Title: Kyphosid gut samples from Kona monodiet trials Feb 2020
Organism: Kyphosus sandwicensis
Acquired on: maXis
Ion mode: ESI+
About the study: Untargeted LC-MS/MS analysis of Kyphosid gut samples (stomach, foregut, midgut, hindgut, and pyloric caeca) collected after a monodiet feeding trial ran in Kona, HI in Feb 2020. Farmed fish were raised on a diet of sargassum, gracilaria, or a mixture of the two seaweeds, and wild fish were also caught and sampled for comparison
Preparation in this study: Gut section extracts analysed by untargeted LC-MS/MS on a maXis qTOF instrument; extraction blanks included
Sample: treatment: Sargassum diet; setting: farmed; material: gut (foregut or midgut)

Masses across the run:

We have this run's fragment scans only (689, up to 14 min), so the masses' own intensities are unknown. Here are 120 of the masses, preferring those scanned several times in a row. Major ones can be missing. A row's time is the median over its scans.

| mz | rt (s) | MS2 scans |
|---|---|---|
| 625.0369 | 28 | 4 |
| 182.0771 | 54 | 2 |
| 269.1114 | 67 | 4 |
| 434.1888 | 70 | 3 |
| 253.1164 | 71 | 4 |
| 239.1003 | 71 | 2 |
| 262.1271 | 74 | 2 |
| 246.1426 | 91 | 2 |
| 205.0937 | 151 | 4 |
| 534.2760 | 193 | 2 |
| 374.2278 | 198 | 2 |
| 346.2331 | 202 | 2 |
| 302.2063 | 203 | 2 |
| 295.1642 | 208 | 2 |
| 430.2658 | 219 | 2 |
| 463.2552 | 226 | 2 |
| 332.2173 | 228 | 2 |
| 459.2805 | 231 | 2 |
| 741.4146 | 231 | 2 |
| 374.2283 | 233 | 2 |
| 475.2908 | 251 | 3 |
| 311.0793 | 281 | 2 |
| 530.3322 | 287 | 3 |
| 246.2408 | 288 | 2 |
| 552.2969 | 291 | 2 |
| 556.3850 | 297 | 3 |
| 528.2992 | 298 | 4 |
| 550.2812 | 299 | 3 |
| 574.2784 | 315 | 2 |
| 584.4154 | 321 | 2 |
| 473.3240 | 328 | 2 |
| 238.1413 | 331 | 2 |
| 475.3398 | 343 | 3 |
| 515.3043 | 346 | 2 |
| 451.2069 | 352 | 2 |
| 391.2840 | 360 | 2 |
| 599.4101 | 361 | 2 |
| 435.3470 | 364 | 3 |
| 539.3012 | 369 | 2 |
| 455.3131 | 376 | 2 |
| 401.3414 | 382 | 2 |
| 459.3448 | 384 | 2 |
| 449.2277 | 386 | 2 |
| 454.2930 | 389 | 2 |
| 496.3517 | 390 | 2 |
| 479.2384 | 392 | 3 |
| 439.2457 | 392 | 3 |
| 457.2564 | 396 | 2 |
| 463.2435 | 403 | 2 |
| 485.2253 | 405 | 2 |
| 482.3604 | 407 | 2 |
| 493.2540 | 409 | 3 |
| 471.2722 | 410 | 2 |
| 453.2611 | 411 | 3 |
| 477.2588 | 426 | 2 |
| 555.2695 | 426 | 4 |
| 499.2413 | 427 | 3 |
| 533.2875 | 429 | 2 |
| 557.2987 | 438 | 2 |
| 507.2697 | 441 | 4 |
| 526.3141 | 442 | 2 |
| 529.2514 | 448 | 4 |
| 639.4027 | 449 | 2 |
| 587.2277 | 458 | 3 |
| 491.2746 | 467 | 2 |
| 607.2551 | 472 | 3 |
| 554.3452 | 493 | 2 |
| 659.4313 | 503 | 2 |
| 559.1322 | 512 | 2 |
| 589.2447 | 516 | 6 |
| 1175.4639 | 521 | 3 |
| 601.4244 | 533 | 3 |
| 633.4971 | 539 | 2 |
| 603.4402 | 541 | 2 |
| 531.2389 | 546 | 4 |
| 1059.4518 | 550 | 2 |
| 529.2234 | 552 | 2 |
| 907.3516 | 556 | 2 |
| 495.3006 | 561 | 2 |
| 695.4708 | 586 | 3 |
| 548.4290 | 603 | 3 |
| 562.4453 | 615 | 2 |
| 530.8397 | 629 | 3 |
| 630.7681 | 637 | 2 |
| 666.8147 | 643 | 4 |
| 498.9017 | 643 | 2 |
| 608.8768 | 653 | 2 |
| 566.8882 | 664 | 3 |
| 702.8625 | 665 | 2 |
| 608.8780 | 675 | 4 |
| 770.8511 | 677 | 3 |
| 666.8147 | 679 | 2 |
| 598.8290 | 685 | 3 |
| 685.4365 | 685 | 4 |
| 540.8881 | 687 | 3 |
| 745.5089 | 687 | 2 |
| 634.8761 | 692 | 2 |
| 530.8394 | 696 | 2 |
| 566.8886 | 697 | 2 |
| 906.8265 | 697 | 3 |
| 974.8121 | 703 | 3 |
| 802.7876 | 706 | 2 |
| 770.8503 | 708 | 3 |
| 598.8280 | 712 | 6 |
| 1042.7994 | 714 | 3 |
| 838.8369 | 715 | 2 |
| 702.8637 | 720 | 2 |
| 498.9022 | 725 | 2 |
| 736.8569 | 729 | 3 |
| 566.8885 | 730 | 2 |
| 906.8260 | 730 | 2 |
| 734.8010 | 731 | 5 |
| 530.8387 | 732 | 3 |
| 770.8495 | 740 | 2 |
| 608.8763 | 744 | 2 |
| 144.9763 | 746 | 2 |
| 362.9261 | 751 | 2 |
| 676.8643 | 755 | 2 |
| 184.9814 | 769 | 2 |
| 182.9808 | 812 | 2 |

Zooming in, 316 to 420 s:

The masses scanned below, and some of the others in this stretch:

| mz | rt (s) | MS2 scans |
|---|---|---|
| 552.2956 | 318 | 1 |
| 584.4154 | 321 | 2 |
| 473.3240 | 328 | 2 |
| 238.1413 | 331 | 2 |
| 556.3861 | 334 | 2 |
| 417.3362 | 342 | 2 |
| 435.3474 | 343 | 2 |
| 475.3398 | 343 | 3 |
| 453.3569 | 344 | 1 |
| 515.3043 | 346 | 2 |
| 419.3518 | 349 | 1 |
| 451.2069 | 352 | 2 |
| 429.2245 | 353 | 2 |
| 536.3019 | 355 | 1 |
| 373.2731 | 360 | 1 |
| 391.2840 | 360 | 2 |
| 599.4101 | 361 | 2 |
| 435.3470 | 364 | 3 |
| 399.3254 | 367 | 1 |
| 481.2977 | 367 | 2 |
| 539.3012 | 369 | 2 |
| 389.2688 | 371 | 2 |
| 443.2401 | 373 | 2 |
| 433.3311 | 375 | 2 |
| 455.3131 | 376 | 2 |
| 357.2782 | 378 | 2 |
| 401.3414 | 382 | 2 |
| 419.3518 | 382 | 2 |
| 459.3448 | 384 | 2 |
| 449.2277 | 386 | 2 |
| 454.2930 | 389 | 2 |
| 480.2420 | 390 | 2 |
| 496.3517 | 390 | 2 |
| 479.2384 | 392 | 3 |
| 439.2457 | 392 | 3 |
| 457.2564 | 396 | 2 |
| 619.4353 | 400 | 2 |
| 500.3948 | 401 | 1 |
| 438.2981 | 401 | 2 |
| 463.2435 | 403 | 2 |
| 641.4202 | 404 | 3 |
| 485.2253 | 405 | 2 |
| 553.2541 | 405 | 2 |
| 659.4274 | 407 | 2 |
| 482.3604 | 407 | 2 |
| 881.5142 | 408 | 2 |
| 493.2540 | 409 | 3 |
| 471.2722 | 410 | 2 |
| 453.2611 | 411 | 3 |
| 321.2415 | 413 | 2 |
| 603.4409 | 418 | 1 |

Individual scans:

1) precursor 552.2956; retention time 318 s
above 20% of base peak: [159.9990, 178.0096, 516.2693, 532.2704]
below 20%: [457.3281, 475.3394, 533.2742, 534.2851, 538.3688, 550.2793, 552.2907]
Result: Ion formula C27H47NNaO7S+; adduct and structure open. This ion alone may not settle the call.

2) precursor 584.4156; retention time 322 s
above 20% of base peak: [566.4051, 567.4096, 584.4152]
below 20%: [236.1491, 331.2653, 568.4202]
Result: C32H58NO8+; most likely C32H57NO8 as [M+H]+. No structure assigned.
Fragment ions: 236.1491 C10H22NO5+; 566.4051 C32H56NO7+ (loss of H2O); 584.4152 C32H58NO8+ precursor

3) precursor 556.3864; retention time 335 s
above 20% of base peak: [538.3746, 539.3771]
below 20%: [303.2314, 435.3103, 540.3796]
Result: Tentative composition C30H54NO8+.
Fragment ions: 303.2314 C20H31O2+; 435.3103 C26H43O5+; 538.3746 C30H52NO7+ (loss of H2O)

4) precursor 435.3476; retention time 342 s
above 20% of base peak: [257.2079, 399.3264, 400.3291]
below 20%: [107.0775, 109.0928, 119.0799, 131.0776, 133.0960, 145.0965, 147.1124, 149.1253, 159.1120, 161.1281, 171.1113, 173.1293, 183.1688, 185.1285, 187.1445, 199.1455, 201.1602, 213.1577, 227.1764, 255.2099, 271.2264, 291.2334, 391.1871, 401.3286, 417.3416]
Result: C27H47O4+; most likely C27H46O4 as [M+H]+. No structure assigned. Much of the strong signal is not assigned to this ion.

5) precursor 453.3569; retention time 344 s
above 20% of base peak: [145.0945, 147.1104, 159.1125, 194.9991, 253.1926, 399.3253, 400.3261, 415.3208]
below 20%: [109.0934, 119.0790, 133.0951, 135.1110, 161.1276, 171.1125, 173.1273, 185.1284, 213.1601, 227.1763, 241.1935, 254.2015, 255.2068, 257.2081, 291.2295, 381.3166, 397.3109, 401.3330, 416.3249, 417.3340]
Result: C27H49O5+; most likely C27H48O5 as [M+H]+. No structure assigned. Much of the strong signal is not assigned to this ion.

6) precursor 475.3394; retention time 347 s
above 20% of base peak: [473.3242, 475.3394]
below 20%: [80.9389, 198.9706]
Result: Appears at about the same time as scan 5, and the two masses fit one molecule, C27H48O5, as [M+H]+ there and [M+Na]+ here. That would make the ion C27H48NaO5+.

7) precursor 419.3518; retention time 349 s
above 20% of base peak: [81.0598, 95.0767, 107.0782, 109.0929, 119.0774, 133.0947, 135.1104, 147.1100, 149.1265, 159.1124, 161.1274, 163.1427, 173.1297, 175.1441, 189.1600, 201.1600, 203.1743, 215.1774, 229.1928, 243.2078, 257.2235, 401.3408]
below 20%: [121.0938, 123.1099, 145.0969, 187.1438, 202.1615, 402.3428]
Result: C27H47O3+; most likely C27H46O3 as [M+H]+. No structure assigned. Much of the strong signal is not assigned to this ion.

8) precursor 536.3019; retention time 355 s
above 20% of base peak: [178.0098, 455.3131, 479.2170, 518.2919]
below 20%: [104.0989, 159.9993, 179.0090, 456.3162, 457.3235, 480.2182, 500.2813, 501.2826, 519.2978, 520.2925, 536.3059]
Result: Ion formula C27H47NNaO6S+; adduct and structure open.

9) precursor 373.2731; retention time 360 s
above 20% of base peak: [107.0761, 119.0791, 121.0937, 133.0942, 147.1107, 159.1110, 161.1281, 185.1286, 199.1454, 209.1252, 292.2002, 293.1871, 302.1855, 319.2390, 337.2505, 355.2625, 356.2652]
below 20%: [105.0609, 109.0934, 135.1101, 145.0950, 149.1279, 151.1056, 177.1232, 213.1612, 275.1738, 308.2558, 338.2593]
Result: Ion formula C24H37O3+; adduct and structure open. Much of the strong signal is not assigned to this ion.

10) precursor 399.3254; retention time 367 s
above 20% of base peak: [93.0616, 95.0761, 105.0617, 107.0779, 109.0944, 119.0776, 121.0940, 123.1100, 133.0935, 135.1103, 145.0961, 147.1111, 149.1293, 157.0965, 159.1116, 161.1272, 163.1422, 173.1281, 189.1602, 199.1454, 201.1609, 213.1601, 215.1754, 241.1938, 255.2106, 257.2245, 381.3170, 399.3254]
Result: Tentative composition C27H43O2+. May be an in-source fragment. Much of the strong signal is not assigned to this ion.

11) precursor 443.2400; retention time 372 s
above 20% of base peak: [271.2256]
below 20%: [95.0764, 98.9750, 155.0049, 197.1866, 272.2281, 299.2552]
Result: A weak lead: LPG 13:0, C19H39O9P, [M+H]+. This ion alone may not settle the call.
Fragment ions: 271.2256 C16H31O3+

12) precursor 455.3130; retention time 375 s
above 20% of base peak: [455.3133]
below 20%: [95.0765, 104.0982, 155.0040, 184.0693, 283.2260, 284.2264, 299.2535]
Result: Tentative composition C27H44NaO4+.

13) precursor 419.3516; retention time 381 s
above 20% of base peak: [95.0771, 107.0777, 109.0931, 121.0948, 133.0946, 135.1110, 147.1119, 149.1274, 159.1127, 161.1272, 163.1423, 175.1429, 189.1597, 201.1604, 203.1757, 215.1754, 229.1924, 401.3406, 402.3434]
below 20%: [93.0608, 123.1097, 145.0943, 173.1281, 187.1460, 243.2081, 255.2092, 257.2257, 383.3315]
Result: C27H47O3+; most likely C27H46O3 as [M+H]+. No structure assigned. Much of the strong signal is not assigned to this ion.

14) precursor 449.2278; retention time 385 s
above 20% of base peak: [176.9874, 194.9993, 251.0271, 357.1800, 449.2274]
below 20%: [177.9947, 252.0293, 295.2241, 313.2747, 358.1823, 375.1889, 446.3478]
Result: Tentative composition C19H39NaO8P+. This ion alone may not settle the call.

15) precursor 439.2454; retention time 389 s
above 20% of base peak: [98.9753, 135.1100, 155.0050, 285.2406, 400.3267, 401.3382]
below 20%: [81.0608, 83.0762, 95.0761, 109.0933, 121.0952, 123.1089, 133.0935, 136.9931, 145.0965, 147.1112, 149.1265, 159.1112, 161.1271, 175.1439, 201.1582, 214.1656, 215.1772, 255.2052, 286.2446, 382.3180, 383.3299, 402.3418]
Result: Tentative composition C20H40O8P+. Much of the strong signal is not assigned to this ion.

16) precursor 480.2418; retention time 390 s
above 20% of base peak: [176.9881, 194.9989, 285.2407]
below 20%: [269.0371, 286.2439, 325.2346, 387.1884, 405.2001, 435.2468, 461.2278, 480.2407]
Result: Ion formula C20H41NaO9P+; adduct and structure open. The selected precursor is its M+1 isotope peak.

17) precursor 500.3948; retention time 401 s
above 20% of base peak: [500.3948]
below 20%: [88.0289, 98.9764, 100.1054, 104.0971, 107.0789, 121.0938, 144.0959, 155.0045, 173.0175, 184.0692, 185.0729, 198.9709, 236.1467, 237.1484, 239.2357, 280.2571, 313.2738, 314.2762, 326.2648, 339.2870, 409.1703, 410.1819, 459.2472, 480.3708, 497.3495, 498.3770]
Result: Tentative composition C28H54NO6+.

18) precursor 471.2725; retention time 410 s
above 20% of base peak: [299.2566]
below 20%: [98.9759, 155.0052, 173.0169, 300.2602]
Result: Probably LPG 15:0, C21H43O9P, as [M+H]+. This ion alone may not settle the call.
Fragment ions: 299.2566 C18H35O3+

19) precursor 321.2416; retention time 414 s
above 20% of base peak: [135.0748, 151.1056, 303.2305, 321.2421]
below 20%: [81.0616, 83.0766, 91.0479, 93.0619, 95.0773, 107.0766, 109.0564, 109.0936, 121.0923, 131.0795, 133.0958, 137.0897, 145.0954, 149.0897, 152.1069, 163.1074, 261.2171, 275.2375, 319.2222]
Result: Tentative composition C20H33O3+. A better scan would help confirm this. Much of the strong signal is not assigned to this ion.

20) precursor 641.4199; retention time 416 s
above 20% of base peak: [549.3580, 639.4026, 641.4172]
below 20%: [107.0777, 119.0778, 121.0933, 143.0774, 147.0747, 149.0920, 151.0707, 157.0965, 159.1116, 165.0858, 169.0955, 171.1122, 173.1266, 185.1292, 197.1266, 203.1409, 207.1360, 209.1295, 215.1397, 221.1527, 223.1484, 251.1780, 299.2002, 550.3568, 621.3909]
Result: Ion formula C42H57O5+; adduct and structure open. A better scan would help confirm this.

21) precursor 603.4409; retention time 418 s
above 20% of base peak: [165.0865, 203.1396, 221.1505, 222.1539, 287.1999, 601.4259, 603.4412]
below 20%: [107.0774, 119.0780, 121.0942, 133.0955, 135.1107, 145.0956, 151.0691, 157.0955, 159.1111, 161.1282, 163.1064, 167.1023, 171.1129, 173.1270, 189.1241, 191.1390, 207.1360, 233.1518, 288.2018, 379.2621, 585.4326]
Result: Tentative composition C40H59O4+. This ion alone may not settle the call. Much of the strong signal is not assigned to this ion.

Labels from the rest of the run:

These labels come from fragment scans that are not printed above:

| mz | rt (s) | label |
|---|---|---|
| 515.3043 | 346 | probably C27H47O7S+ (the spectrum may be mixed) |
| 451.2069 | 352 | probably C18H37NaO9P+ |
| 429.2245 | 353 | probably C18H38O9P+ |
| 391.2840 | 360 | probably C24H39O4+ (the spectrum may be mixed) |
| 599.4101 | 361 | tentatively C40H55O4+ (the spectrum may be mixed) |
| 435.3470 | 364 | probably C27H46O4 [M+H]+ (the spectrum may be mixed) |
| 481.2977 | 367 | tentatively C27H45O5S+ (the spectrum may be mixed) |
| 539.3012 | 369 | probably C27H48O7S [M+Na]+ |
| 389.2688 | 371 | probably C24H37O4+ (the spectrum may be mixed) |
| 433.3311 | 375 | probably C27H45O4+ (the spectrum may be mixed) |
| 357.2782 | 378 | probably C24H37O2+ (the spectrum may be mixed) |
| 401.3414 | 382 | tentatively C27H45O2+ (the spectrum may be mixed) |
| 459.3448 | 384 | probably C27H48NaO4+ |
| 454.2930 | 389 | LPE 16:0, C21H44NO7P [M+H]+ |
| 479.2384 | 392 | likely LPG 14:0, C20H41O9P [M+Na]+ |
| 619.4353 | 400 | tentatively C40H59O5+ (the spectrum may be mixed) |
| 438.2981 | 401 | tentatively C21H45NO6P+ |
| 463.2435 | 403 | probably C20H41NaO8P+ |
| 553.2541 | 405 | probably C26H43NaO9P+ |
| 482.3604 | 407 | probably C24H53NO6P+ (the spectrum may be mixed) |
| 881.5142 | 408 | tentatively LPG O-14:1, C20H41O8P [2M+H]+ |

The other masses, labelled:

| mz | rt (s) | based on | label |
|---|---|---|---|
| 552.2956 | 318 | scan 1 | probably C27H47NNaO7S+ |
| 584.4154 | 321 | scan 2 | probably C32H57NO8 [M+H]+ |
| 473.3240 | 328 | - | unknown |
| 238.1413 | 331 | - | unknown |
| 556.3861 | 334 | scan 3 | tentatively C30H54NO8+ |
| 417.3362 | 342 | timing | probably [M+H-2H2O]+ of the molecule that gives 453.3569 (C27H48O5) |
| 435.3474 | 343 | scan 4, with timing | probably [M+H-H2O]+ of the molecule that gives 453.3569 (C27H48O5) |
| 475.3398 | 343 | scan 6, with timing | probably [M+Na]+ of the molecule that gives 453.3569 (C27H48O5) |
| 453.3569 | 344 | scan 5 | probably C27H48O5 [M+H]+ (the spectrum may be mixed) |
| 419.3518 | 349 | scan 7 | probably C27H46O3 [M+H]+ (the spectrum may be mixed) |
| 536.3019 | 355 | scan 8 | probably C27H47NNaO6S+ |
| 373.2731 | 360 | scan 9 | probably C24H37O3+ (the spectrum may be mixed) |
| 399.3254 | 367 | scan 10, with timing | probably [M+H-2H2O]+ of the molecule that gives 435.3470 (C27H46O4) |
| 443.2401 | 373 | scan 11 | tentatively LPG 13:0, C19H39O9P [M+H]+ |
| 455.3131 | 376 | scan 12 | tentatively C27H44NaO4+ |
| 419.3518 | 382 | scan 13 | probably C27H46O3 [M+H]+ (the spectrum may be mixed) |
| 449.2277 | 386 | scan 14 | tentatively C19H39NaO8P+ |
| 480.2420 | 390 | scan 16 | perhaps an isotope peak of C20H41NaO9P+ |
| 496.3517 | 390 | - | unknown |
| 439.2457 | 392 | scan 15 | tentatively C20H40O8P+ (the spectrum may be mixed) |
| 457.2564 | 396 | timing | probably [M+H]+ of the molecule that gives 479.2384 (likely LPG 14:0) |
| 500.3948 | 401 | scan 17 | tentatively C28H54NO6+ |
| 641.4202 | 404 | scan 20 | probably C42H57O5+ |
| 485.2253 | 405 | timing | probably [M+2Na-H]+ of the molecule that gives 881.5142 (tentatively LPG O-14:1) |
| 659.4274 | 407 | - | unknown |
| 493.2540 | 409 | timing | probably [M+Na]+ of the molecule that gives 471.2722 (likely LPG 15:0) |
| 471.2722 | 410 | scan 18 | likely LPG 15:0, C21H43O9P [M+H]+ |
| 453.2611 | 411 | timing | probably [M+H-H2O]+ of the molecule that gives 471.2722 (likely LPG 15:0) |
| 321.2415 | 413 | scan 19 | tentatively C20H33O3+ (the spectrum may be mixed) |
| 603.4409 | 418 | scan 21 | tentatively C40H59O4+ (the spectrum may be mixed) |

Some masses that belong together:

- At 344 s, 4 masses probably come from one molecule, C27H48O5: 453.3569 [M+H]+, 475.3398 [M+Na]+, 435.3474 [M+H-H2O]+ and 417.3362 [M+H-2H2O]+.
- At 364 s, 2 masses probably come from one molecule, C27H46O4: 435.3470 [M+H]+ and 399.3254 [M+H-2H2O]+.
- At 392 s, 2 masses probably come from one molecule, likely LPG 14:0 (C20H41O9P): 479.2384 [M+Na]+ and 457.2564 [M+H]+.
- At 408 s, 2 masses probably come from one molecule, tentatively LPG O-14:1 (C20H41O8P): 881.5142 [2M+H]+ and 485.2253 [M+2Na-H]+.
- At 410 s, 3 masses probably come from one molecule, likely LPG 15:0 (C21H43O9P): 471.2722 [M+H]+, 493.2540 [M+Na]+ and 453.2611 [M+H-H2O]+.